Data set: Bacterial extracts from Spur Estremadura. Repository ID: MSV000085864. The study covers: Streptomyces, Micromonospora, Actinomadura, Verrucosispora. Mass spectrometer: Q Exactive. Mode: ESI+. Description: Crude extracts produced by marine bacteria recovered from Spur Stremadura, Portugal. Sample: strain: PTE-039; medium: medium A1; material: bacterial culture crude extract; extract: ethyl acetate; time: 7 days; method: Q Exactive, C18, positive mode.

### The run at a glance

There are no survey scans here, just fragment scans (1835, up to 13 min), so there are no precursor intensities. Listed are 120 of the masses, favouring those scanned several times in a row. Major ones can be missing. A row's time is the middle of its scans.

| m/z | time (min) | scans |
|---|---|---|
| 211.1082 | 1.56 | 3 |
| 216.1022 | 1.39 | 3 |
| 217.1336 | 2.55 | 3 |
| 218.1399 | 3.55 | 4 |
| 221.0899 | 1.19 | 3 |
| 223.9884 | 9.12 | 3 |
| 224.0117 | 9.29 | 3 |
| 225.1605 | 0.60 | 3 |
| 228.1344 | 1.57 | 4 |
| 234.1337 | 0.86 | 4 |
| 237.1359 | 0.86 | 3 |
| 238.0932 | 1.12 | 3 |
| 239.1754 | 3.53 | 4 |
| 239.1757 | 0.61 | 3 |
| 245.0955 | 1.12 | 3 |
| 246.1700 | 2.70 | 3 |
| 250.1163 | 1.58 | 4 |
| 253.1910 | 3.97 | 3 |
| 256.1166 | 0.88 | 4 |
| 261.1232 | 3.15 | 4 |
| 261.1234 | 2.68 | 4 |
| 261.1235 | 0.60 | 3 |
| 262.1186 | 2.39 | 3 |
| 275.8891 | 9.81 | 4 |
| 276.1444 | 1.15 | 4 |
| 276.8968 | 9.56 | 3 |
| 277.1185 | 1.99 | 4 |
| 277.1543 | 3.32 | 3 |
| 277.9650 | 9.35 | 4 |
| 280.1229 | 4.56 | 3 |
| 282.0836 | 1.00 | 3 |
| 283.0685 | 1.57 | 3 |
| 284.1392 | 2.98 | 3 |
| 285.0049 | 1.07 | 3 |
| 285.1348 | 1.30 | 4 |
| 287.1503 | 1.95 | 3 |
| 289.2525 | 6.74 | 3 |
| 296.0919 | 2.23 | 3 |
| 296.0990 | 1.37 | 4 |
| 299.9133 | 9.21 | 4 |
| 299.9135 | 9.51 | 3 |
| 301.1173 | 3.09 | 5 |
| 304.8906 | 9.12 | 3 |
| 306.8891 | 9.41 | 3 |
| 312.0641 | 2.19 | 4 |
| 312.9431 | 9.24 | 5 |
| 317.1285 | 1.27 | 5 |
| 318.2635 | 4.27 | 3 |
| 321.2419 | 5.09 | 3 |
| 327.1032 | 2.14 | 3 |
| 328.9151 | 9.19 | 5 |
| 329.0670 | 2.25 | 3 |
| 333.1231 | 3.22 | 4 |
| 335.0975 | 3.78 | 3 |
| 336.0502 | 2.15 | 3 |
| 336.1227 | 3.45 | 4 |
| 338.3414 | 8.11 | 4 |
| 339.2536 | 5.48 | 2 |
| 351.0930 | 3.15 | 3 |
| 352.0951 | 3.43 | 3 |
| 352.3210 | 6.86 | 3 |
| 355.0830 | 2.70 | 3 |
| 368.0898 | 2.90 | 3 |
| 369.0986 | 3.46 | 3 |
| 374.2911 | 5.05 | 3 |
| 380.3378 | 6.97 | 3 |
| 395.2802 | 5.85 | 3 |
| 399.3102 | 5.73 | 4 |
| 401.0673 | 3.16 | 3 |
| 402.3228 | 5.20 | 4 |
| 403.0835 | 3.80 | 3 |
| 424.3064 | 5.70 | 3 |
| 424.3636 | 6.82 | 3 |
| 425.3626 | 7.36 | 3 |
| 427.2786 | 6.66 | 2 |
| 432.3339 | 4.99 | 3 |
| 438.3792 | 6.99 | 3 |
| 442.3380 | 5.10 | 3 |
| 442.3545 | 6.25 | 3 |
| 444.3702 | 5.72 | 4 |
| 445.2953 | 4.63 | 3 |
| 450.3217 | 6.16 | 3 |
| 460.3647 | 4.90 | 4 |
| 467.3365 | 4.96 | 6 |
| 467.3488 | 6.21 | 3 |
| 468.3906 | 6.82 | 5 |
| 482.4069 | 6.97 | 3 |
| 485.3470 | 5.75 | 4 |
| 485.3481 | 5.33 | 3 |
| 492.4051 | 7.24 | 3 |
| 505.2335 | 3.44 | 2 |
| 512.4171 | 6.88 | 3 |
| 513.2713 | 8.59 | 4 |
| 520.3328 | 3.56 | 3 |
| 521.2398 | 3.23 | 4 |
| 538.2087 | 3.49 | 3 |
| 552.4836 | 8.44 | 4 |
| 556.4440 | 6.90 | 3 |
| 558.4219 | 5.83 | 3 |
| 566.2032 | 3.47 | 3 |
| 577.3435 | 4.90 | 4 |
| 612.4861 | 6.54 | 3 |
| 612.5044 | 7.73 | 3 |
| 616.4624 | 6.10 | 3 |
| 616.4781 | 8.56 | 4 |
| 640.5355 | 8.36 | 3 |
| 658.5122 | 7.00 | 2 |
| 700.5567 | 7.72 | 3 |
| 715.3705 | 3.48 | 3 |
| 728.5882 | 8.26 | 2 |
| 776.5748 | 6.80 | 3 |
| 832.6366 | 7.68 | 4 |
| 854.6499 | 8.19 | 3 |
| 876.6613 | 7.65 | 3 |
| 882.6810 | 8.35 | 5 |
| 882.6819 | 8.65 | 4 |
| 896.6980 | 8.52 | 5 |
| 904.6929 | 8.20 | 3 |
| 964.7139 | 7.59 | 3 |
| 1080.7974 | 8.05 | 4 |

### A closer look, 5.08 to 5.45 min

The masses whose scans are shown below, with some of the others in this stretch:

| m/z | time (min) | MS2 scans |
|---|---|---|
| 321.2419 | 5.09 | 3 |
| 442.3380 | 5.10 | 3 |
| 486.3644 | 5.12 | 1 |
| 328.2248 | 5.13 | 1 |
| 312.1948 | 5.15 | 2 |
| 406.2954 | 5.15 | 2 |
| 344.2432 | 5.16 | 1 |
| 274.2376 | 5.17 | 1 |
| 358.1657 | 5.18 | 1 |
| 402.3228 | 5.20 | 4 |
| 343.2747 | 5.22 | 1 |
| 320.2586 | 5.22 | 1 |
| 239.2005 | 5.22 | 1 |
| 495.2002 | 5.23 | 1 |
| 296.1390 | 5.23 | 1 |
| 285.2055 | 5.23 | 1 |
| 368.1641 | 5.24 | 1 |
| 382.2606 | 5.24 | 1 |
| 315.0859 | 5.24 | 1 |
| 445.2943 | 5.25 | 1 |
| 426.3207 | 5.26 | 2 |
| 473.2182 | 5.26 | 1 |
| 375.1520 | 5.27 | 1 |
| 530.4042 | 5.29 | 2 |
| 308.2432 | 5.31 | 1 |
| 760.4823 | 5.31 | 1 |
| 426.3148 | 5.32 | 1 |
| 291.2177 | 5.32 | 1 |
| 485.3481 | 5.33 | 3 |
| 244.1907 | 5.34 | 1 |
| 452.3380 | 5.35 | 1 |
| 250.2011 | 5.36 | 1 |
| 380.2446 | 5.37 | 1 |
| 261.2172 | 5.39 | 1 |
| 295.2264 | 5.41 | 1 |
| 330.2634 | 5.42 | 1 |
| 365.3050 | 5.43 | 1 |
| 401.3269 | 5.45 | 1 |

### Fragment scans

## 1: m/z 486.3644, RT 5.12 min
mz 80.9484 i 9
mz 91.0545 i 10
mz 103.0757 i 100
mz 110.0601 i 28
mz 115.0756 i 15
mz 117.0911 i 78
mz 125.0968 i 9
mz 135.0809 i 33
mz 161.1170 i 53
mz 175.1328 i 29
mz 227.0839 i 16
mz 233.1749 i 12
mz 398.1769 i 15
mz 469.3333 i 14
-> Composition C23H52NO9+; not identified further.
Assigned peaks:
233.1749: C12H25O4+
175.1328: C9H19O3+
161.1170: C8H17O3+
135.0809: C9H11O+
125.0968: C8H13O+
117.0911: C6H13O2+
115.0756: C6H11O2+
103.0757: C5H11O2+
91.0545: C7H7+

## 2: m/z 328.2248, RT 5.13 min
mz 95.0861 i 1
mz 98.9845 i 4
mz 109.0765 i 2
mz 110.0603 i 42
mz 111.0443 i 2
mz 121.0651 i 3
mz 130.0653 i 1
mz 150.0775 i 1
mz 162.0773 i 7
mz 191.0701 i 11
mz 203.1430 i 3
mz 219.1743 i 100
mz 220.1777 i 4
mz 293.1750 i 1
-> Ion formula probably C21H30NO2+.
Assigned peaks:
219.1743: C15H23O+
110.0603: C6H8NO+
Structure candidates for C21H29NO2 [M+H]+, most likely first:
Norelgestromin, C#CC1(O)CCC2C3CCC4=CC(=NO)CCC4C3CCC21CC (8%)
2,6-ditert-butyl-4-[(4-hydroxyanilino)methyl]phenol, CC(C)(C)c1cc(CNc2ccc(O)cc2)cc(C(C)(C)C)c1O (5%)
none of these (87%)

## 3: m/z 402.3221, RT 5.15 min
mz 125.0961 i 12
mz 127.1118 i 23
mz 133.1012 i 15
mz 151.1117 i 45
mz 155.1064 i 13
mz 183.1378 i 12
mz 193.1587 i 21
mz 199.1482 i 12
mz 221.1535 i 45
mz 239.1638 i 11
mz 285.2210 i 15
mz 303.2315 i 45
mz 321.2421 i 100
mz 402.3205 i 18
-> Ion formula probably C22H44NO5+. This scan alone may not settle the call.
Assigned peaks:
402.3205: C22H44NO5+ precursor
321.2421: C20H33O3+
303.2315: C20H31O2+
285.2210: C20H29O+
221.1535: C14H21O2+
199.1482: C15H19+
193.1587: C13H21O+
183.1378: C11H19O2+
155.1064: C9H15O2+
151.1117: C10H15O+
133.1012: C10H13+
127.1118: C8H15O+
125.0961: C8H13O+

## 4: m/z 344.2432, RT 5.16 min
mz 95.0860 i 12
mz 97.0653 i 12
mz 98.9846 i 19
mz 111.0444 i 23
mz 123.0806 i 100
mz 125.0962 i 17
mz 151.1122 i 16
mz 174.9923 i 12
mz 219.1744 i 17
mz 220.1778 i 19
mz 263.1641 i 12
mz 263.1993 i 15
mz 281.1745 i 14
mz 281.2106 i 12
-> Ion formula probably C18H34NO5+.
Assigned peaks:
281.2106: C17H29O3+
281.1745: C16H25O4+
263.1641: C16H23O3+
219.1744: C15H23O+
151.1122: C10H15O+
125.0962: C8H13O+
123.0806: C8H11O+
111.0444: C6H7O2+
97.0653: C6H9O+
95.0860: C7H11+

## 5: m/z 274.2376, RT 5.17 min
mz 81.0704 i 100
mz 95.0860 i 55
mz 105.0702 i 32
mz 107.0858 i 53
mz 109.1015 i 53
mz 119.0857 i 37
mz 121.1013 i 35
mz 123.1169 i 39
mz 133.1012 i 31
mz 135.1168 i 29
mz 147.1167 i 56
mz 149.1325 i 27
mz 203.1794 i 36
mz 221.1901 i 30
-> Likely formula C15H28O3 ([M+NH4]+, ion C15H32NO3+).
Assigned peaks:
221.1901: C15H25O+
203.1794: C15H23+
149.1325: C11H17+
147.1167: C11H15+
135.1168: C10H15+
133.1012: C10H13+
123.1169: C9H15+
121.1013: C9H13+
119.0857: C9H11+
109.1015: C8H13+
107.0858: C8H11+
105.0702: C8H9+
95.0860: C7H11+
81.0704: C6H9+

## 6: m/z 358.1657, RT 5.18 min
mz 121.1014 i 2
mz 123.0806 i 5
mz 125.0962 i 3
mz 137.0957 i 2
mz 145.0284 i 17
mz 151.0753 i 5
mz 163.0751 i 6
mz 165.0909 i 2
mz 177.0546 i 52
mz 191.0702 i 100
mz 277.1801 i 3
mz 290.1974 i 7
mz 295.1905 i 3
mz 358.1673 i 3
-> Composition C20H24NO5+; not identified further. Likely class: Cinnamic acids and derivatives.
Assigned peaks:
358.1673: C20H24NO5+ precursor
191.0702: C11H11O3+
177.0546: C10H9O3+
163.0751: C10H11O2+
151.0753: C9H11O2+
145.0284: C9H5O2+
123.0806: C8H11O+

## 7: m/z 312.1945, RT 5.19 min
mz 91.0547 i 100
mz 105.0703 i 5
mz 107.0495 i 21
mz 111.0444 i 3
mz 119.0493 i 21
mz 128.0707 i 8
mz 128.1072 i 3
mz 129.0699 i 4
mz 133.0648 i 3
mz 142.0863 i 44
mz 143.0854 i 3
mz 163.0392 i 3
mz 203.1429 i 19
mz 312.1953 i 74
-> Ion formula probably C20H26NO2+.
Assigned peaks:
312.1953: C20H26NO2+ precursor
203.1429: C14H19O+
142.0863: C7H12NO2+
129.0699: C10H9+
128.0707: C6H10NO2+
119.0493: C8H7O+
107.0495: C7H7O+
105.0703: C8H9+
91.0547: C7H7+
Structure candidates for C20H25NO2 [M+H]+, most likely first:
4-heptyl-N-(2-hydroxyphenyl)benzamide, CCCCCCCc1ccc(C(=O)Nc2ccccc2O)cc1 (6%)
CCCCCCCc1ccc(C(=O)Nc2ccc(O)cc2)cc1 (in silico) (5%)
none of these (89%)

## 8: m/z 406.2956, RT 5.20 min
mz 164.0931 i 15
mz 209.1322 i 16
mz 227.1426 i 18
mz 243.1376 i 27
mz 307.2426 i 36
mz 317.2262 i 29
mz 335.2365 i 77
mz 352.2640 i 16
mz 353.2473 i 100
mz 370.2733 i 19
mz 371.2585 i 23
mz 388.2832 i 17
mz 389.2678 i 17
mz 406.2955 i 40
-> Composition C24H40NO4+; not identified further. Likely class: Steroids and steroid derivatives.
Assigned peaks:
406.2955: C24H40NO4+ precursor
389.2678: C24H37O4+
388.2832: C24H38NO3+
371.2585: C24H35O3+
370.2733: C24H36NO2+
353.2473: C24H33O2+
352.2640: C24H34NO+
335.2365: C24H31O+
317.2262: C24H29+
307.2426: C23H31+
209.1322: C16H17+

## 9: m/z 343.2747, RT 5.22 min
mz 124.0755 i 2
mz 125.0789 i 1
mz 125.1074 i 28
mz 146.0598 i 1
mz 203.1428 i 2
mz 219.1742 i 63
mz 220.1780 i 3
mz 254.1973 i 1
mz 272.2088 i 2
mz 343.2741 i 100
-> Composition C22H35N2O+; not identified further.
Assigned peaks:
343.2741: C22H35N2O+ precursor
219.1742: C15H23O+
125.1074: C7H13N2+

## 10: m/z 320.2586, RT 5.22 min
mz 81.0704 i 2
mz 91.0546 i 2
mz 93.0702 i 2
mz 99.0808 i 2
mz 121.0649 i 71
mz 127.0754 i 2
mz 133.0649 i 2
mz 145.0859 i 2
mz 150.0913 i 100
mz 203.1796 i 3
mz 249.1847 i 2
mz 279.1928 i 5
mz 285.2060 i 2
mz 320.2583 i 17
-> Likely formula C20H33NO2 ([M+H]+, ion C20H34NO2+). Likely class: Phenols.
Assigned peaks:
320.2583: C20H34NO2+ precursor
150.0913: C9H12NO+
121.0649: C8H9O+
Structure candidates for C20H33NO2 [M+H]+, most likely first:
CCCCCCCCCC(=O)CCNCCc1ccc(O)cc1 (in silico) (16%)
none of these (84%)

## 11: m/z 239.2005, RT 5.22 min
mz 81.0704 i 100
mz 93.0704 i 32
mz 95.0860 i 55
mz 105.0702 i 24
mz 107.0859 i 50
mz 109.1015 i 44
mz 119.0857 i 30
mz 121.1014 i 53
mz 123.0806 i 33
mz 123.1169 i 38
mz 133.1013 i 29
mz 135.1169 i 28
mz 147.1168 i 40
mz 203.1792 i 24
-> Appears at about the same time as scan 5, and the two masses fit one molecule, C15H28O3, as [M+NH4]+ there and [M+H-H2O]+ here. That would make the ion C15H27O2+.
Assigned peaks:
203.1792: C15H23+
135.1169: C10H15+
123.1169: C9H15+
123.0806: C8H11O+
121.1014: C9H13+
119.0857: C9H11+
109.1015: C8H13+
107.0859: C8H11+
105.0702: C8H9+
95.0860: C7H11+
93.0704: C7H9+
81.0704: C6H9+

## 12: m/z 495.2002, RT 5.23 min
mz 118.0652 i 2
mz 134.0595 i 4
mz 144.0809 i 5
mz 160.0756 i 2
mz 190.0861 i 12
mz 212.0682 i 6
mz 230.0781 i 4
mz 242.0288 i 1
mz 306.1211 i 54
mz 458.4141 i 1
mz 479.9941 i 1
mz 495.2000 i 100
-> Ion formula probably C27H28N4NaO4+.
Assigned peaks:
495.2000: C27H28N4NaO4+ precursor
306.1211: C16H17N3NaO2+
230.0781: C11H13NNaO3+
212.0682: C11H11NNaO2+
190.0861: C11H12NO2+
144.0809: C10H10N+
134.0595: C8H8NO+
118.0652: C8H8N+

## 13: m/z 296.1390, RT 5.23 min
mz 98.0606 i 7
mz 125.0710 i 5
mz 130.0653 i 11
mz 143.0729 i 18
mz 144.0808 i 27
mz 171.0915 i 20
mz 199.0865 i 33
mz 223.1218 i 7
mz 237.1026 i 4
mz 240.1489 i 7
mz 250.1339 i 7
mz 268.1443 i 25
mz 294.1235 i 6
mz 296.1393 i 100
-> Composition C17H18N3O2+; not identified further.
Assigned peaks:
296.1393: C17H18N3O2+ precursor
268.1443: C16H18N3O+
250.1339: C16H16N3+
240.1489: C15H18N3+
237.1026: C15H13N2O+
199.0865: C12H11N2O+
171.0915: C11H11N2+
144.0808: C10H10N+
143.0729: C10H9N+•
130.0653: C9H8N+
125.0710: C6H9N2O+
98.0606: C5H8NO+

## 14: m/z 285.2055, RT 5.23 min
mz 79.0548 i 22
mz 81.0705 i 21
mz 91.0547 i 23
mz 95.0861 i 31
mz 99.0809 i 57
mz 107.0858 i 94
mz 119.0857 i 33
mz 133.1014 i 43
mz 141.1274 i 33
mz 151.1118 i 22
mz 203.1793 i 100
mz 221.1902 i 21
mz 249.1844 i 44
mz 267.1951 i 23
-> Likely formula C16H28O4 ([M+H]+, ion C16H29O4+).
Assigned peaks:
267.1951: C16H27O3+
249.1844: C16H25O2+
221.1902: C15H25O+
203.1793: C15H23+
151.1118: C10H15O+
141.1274: C9H17O+
133.1014: C10H13+
119.0857: C9H11+
107.0858: C8H11+
99.0809: C6H11O+
95.0861: C7H11+
91.0547: C7H7+
81.0705: C6H9+
79.0548: C6H7+

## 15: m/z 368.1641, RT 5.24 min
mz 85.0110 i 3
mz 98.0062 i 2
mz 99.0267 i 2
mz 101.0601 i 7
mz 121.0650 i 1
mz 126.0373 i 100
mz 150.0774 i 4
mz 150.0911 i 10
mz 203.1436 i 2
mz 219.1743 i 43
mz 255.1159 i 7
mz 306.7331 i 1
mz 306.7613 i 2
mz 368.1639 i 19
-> Candidate ion formulas, none certain: C17H26N3O4S+ 0.68. Top candidate: [M+H]+ of C17H25N3O4S. Under C17H26N3O4S+: fragment formulas: 255.1159 C12H19N2O2S+, 219.1743 C15H23O+, 150.0911 C9H12NO+, 126.0373 C6H8NS+, 101.0601 C5H9O2+.

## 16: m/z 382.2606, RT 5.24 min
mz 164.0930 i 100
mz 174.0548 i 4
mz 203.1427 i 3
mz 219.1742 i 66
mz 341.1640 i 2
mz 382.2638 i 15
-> By mass alone: 164.0930 C7H10N5+. Candidate ion formulas, none certain: C22H32N5O+ 0.15.

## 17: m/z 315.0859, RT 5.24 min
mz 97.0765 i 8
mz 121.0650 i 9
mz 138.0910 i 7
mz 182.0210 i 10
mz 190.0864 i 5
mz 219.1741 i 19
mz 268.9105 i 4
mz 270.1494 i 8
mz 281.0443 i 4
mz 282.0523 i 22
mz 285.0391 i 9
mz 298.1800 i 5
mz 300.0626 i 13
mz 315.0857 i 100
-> Likely formula C17H14O6 ([M+H]+, ion C17H15O6+).
Assigned peaks:
315.0857: C17H15O6+ precursor
300.0626: C16H12O6+•
285.0391: C15H9O6+
282.0523: C16H10O5+•
281.0443: C16H9O5+
182.0210: C8H6O5+•
121.0650: C8H9O+

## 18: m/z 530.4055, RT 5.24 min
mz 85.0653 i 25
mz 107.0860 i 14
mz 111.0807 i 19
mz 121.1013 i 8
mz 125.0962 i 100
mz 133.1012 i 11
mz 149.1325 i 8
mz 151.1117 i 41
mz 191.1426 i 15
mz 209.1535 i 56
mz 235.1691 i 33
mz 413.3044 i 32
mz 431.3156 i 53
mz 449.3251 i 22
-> Likely formula C29H52O7 ([M+NH4]+, ion C29H56NO7+).
Assigned peaks:
449.3251: C27H45O5+
431.3156: C27H43O4+
413.3044: C27H41O3+
235.1691: C15H23O2+
209.1535: C13H21O2+
191.1426: C13H19O+
151.1117: C10H15O+
149.1325: C11H17+
133.1012: C10H13+
125.0962: C8H13O+
121.1013: C9H13+
111.0807: C7H11O+
107.0860: C8H11+
85.0653: C5H9O+

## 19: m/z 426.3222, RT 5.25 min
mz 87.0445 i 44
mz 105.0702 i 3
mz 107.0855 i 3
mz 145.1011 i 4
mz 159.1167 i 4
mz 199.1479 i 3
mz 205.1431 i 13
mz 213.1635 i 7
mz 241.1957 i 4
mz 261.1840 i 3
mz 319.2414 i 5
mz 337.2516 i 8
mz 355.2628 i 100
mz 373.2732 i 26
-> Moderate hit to cholic acid, CC(CCC(=O)O)C1CCC2C3C(O)CC4CC(O)CCC4(C)C3CC(O)C12C; C24H40O5 as [M+NH4]+. The formula is firmer than the structure. Compound class: Steroids and steroid derivatives.
Assigned peaks:
373.2732: C24H37O3+
355.2628: C24H35O2+
337.2516: C24H33O+
213.1635: C16H21+
199.1479: C15H19+
159.1167: C12H15+
145.1011: C11H13+
107.0855: C8H11+
105.0702: C8H9+

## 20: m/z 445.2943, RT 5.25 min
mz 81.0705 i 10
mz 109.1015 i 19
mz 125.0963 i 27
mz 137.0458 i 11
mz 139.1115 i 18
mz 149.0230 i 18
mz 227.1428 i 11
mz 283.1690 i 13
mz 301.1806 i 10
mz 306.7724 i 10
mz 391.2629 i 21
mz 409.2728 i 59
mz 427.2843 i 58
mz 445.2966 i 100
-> Composition C27H41O5+; not identified further.
Assigned peaks:
445.2966: C27H41O5+ precursor
427.2843: C27H39O4+
409.2728: C27H37O3+
391.2629: C27H35O2+
301.1806: C19H25O3+
283.1690: C19H23O2+
227.1428: C16H19O+
149.0230: C8H5O3+
139.1115: C9H15O+
125.0963: C8H13O+
109.1015: C8H13+
81.0705: C6H9+

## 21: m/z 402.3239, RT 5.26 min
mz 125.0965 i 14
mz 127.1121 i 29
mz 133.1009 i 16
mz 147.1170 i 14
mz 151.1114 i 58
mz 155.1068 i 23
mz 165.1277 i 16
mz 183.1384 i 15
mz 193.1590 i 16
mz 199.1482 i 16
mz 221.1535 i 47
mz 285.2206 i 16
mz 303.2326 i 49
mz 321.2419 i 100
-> By mass alone: 165.1277 C11H17O+, 155.1068 C9H15O2+, 147.1170 C11H15+, 133.1009 C10H13+, 127.1121 C8H15O+, 125.0965 C8H13O+.

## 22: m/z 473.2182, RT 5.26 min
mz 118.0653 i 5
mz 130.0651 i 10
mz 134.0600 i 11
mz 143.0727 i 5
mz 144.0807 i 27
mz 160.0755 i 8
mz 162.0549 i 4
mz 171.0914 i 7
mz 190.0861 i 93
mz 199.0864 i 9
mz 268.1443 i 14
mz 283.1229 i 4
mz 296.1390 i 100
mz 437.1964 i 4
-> Likely formula C27H28N4O4 ([M+H]+, ion C27H29N4O4+).
Assigned peaks:
296.1390: C17H18N3O2+
268.1443: C16H18N3O+
199.0864: C12H11N2O+
190.0861: C11H12NO2+
171.0914: C11H11N2+
160.0755: C10H10NO+
144.0807: C10H10N+
134.0600: C8H8NO+
130.0651: C9H8N+
118.0653: C8H8N+

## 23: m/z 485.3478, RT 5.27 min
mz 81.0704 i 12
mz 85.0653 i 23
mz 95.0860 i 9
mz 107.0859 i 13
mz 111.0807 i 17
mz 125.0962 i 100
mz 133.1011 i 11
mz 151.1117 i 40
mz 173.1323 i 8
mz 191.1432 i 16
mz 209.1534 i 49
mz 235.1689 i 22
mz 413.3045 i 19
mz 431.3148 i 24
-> Ion formula probably C27H49O7+.
Assigned peaks:
431.3148: C27H43O4+
413.3045: C27H41O3+
235.1689: C15H23O2+
209.1534: C13H21O2+
191.1432: C13H19O+
173.1323: C13H17+
151.1117: C10H15O+
133.1011: C10H13+
125.0962: C8H13O+
111.0807: C7H11O+
107.0859: C8H11+
95.0860: C7H11+
85.0653: C5H9O+
81.0704: C6H9+

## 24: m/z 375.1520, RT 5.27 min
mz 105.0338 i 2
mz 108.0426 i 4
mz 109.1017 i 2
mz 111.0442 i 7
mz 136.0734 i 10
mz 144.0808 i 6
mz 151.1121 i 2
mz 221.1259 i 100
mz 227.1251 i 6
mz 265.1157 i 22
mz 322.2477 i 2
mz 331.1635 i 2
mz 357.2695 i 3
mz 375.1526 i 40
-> By mass alone: 144.0808 C10H10N+, 111.0442 C6H7O2+.

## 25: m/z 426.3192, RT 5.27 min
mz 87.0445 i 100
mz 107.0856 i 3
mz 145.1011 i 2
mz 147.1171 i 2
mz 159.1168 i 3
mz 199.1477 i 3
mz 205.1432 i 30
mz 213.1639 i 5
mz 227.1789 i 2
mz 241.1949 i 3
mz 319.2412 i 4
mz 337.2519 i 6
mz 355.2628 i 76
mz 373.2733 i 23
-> [M+NH4]+ of C24H40O5; probably cholic acid, CC(CCC(=O)O)C1CCC2C3C(O)CC4CC(O)CCC4(C)C3CC(O)C12C or a near isomer. This scan alone may not settle the call.
Assigned peaks:
373.2733: C24H37O3+
355.2628: C24H35O2+
337.2519: C24H33O+
213.1639: C16H21+
205.1432: C10H21O4+
87.0445: C4H7O2+
Structure candidates for C24H40O5 [M+NH4]+, most likely first:
cholic acid, CC(CCC(=O)O)C1CCC2C3C(O)CC4CC(O)CCC4(C)C3CC(O)C12C (16%)
1,3,12-Trihydroxycholan-24-oic acid, CC(CCC(=O)O)C1CCC2C3CCC4CC(O)CC(O)C4(C)C3CC(O)C12C (9%)
CC(CCC(=O)O)C1C(O)CC2C3C(O)CC4CCCCC4(C)C3CC(O)C21C (7%)
avicholic acid, CC(CCC(=O)O)C1C(O)CC2C3C(O)CC4CC(O)CCC4(C)C3CCC21C (6%)
CC(CCC(=O)O)C1CCC2C3C(O)CC4CC(O)CCC4(C)C3C(O)CC12C (5%)
none of these (57%)

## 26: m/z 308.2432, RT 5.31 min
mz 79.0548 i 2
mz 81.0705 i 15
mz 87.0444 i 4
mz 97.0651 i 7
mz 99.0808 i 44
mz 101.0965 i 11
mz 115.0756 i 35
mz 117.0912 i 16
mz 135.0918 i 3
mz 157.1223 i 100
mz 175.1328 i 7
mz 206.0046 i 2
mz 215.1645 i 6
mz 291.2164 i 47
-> Likely formula C15H30O5 ([M+NH4]+, ion C15H34NO5+).
Assigned peaks:
291.2164: C15H31O5+
215.1645: C12H23O3+
175.1328: C9H19O3+
157.1223: C9H17O2+
117.0912: C6H13O2+
115.0756: C6H11O2+
101.0965: C6H13O+
99.0808: C6H11O+
97.0651: C6H9O+
81.0705: C6H9+

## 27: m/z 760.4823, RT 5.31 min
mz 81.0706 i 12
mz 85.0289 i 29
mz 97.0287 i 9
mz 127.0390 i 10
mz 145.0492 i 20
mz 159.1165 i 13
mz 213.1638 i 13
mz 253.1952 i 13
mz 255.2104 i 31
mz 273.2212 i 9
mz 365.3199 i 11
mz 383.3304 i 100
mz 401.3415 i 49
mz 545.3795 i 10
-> Likely formula C39H66O13 ([M+NH4]+, ion C39H70NO13+). Likely class: Steroids and steroid derivatives.
Assigned peaks:
401.3415: C27H45O2+
383.3304: C27H43O+
365.3199: C27H41+
273.2212: C19H29O+
255.2104: C19H27+
253.1952: C19H25+
213.1638: C16H21+
159.1165: C12H15+
145.0492: C6H9O4+
127.0390: C6H7O3+
97.0287: C5H5O2+
85.0289: C4H5O2+
81.0706: C6H9+

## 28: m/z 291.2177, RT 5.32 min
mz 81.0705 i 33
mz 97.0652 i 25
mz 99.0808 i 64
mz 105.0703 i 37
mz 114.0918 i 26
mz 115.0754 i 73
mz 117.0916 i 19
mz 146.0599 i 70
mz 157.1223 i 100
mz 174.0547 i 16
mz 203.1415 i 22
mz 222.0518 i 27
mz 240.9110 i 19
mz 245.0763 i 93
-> Appears at about the same time as scan 26, and the two masses fit one molecule, C15H30O5, as [M+NH4]+ there and [M+H]+ here. So this ion is probably C15H31O5+.
Assigned peaks:
157.1223: C9H17O2+
117.0916: C6H13O2+
115.0754: C6H11O2+
105.0703: C8H9+
99.0808: C6H11O+
97.0652: C6H9O+
81.0705: C6H9+

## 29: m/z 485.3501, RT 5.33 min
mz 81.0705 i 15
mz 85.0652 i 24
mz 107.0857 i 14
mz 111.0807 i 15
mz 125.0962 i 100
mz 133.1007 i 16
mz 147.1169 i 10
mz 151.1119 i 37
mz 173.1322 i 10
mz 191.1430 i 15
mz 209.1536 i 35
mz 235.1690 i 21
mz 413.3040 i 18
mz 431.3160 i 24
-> Ion formula probably C27H49O7+.
Assigned peaks:
431.3160: C27H43O4+
413.3040: C27H41O3+
235.1690: C15H23O2+
209.1536: C13H21O2+
191.1430: C13H19O+
173.1322: C13H17+
151.1119: C10H15O+
147.1169: C11H15+
133.1007: C10H13+
125.0962: C8H13O+
111.0807: C7H11O+
107.0857: C8H11+
85.0652: C5H9O+
81.0705: C6H9+

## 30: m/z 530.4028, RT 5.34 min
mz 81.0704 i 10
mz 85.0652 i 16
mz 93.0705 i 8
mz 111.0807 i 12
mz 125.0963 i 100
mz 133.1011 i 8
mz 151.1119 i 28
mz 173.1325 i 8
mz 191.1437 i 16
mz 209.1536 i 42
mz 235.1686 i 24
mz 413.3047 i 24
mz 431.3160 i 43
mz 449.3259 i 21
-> Likely formula C29H52O7 ([M+NH4]+, ion C29H56NO7+).
Assigned peaks:
449.3259: C27H45O5+
431.3160: C27H43O4+
413.3047: C27H41O3+
235.1686: C15H23O2+
209.1536: C13H21O2+
191.1437: C13H19O+
173.1325: C13H17+
151.1119: C10H15O+
133.1011: C10H13+
125.0963: C8H13O+
111.0807: C7H11O+
93.0705: C7H9+
85.0652: C5H9O+
81.0704: C6H9+

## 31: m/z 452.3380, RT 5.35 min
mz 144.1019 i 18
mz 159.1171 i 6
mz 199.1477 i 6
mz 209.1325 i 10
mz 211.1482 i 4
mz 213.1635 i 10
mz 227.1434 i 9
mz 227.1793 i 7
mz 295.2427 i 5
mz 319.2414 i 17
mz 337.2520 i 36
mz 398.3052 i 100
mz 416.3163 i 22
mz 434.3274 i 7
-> Likely formula C26H45NO5 ([M+H]+, ion C26H46NO5+).
Assigned peaks:
434.3274: C26H44NO4+
416.3163: C26H42NO3+
398.3052: C26H40NO2+
337.2520: C24H33O+
319.2414: C24H31+
227.1793: C17H23+
227.1434: C16H19O+
213.1635: C16H21+
211.1482: C16H19+
209.1325: C16H17+
199.1477: C15H19+
159.1171: C12H15+
144.1019: C7H14NO2+

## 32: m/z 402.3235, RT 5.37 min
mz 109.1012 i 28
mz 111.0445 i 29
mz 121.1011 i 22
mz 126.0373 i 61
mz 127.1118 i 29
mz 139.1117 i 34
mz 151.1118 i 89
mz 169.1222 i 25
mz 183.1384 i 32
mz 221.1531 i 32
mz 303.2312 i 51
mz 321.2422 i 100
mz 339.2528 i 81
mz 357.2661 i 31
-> Composition C22H44NO5+; not identified further.
Assigned peaks:
339.2528: C20H35O4+
321.2422: C20H33O3+
303.2312: C20H31O2+
221.1531: C14H21O2+
183.1384: C11H19O2+
169.1222: C10H17O2+
151.1118: C10H15O+
139.1117: C9H15O+
127.1118: C8H15O+
121.1011: C9H13+
111.0445: C6H7O2+
109.1012: C8H13+

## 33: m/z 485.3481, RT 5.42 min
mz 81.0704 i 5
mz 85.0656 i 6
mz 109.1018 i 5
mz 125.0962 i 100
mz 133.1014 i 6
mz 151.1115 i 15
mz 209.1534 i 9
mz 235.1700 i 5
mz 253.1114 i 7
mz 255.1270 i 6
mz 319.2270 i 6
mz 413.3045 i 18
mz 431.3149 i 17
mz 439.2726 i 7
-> Ion formula probably C27H49O7+.
Assigned peaks:
431.3149: C27H43O4+
413.3045: C27H41O3+
235.1700: C15H23O2+
209.1534: C13H21O2+
151.1115: C10H15O+
133.1014: C10H13+
125.0962: C8H13O+
109.1018: C8H13+
85.0656: C5H9O+
81.0704: C6H9+

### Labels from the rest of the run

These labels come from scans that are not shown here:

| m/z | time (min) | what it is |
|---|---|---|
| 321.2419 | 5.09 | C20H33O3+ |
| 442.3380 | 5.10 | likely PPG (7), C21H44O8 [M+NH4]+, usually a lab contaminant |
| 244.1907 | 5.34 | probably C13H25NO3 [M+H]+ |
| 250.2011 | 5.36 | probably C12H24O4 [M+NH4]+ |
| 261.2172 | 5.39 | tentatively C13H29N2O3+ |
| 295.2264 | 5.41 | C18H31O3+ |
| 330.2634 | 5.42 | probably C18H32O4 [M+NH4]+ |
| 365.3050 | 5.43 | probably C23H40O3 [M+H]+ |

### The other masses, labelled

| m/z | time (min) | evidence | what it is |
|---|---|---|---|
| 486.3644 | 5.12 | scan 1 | C23H52NO9+ |
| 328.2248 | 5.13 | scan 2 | tentatively C21H30NO2+ |
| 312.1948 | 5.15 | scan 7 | tentatively C20H26NO2+ |
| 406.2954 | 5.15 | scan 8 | C24H40NO4+ |
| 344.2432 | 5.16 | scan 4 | tentatively C18H34NO5+ |
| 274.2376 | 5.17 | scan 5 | probably C15H28O3 [M+NH4]+ |
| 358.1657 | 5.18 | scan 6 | C20H24NO5+ |
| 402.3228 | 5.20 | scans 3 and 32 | tentatively C22H44NO5+ |
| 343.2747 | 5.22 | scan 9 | C22H35N2O+ |
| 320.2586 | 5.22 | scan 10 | probably C20H33NO2 [M+H]+ |
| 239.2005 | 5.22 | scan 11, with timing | probably [M+H-H2O]+ of the molecule that gives 274.2376 (C15H28O3) |
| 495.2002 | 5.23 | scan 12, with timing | probably [M+Na]+ of the molecule that gives 473.2182 (C27H28N4O4) |
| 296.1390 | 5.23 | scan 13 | C17H18N3O2+ |
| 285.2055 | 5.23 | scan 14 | probably C16H28O4 [M+H]+ |
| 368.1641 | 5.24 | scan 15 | no label |
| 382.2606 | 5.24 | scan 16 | no label |
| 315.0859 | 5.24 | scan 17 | probably C17H14O6 [M+H]+ |
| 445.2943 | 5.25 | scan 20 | C27H41O5+ |
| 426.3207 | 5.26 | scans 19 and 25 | likely cholic acid or an isomer, C24H40O5 [M+NH4]+ |
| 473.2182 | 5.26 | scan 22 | probably C27H28N4O4 [M+H]+ |
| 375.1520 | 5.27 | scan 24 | no label |
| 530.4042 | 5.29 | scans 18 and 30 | probably C29H52O7 [M+NH4]+ |
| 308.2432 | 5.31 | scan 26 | probably C15H30O5 [M+NH4]+ |
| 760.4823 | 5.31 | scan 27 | probably C39H66O13 [M+NH4]+ |
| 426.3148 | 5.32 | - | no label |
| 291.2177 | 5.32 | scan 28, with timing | probably [M+H]+ of the molecule that gives 308.2432 (C15H30O5) |
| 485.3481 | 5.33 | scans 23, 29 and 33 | tentatively C27H49O7+ |
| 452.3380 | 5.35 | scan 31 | probably C26H45NO5 [M+H]+ |
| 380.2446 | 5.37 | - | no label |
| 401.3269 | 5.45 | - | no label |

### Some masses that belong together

- At 5.17 min, 2 masses probably come from one molecule, C15H28O3: 274.2376 [M+NH4]+ and 239.2005 [M+H-H2O]+.
- At 5.26 min, 2 masses probably come from one molecule, C27H28N4O4: 473.2182 [M+H]+ and 495.2002 [M+Na]+.
- At 5.31 min, 2 masses probably come from one molecule, C15H30O5: 308.2432 [M+NH4]+ and 291.2177 [M+H]+.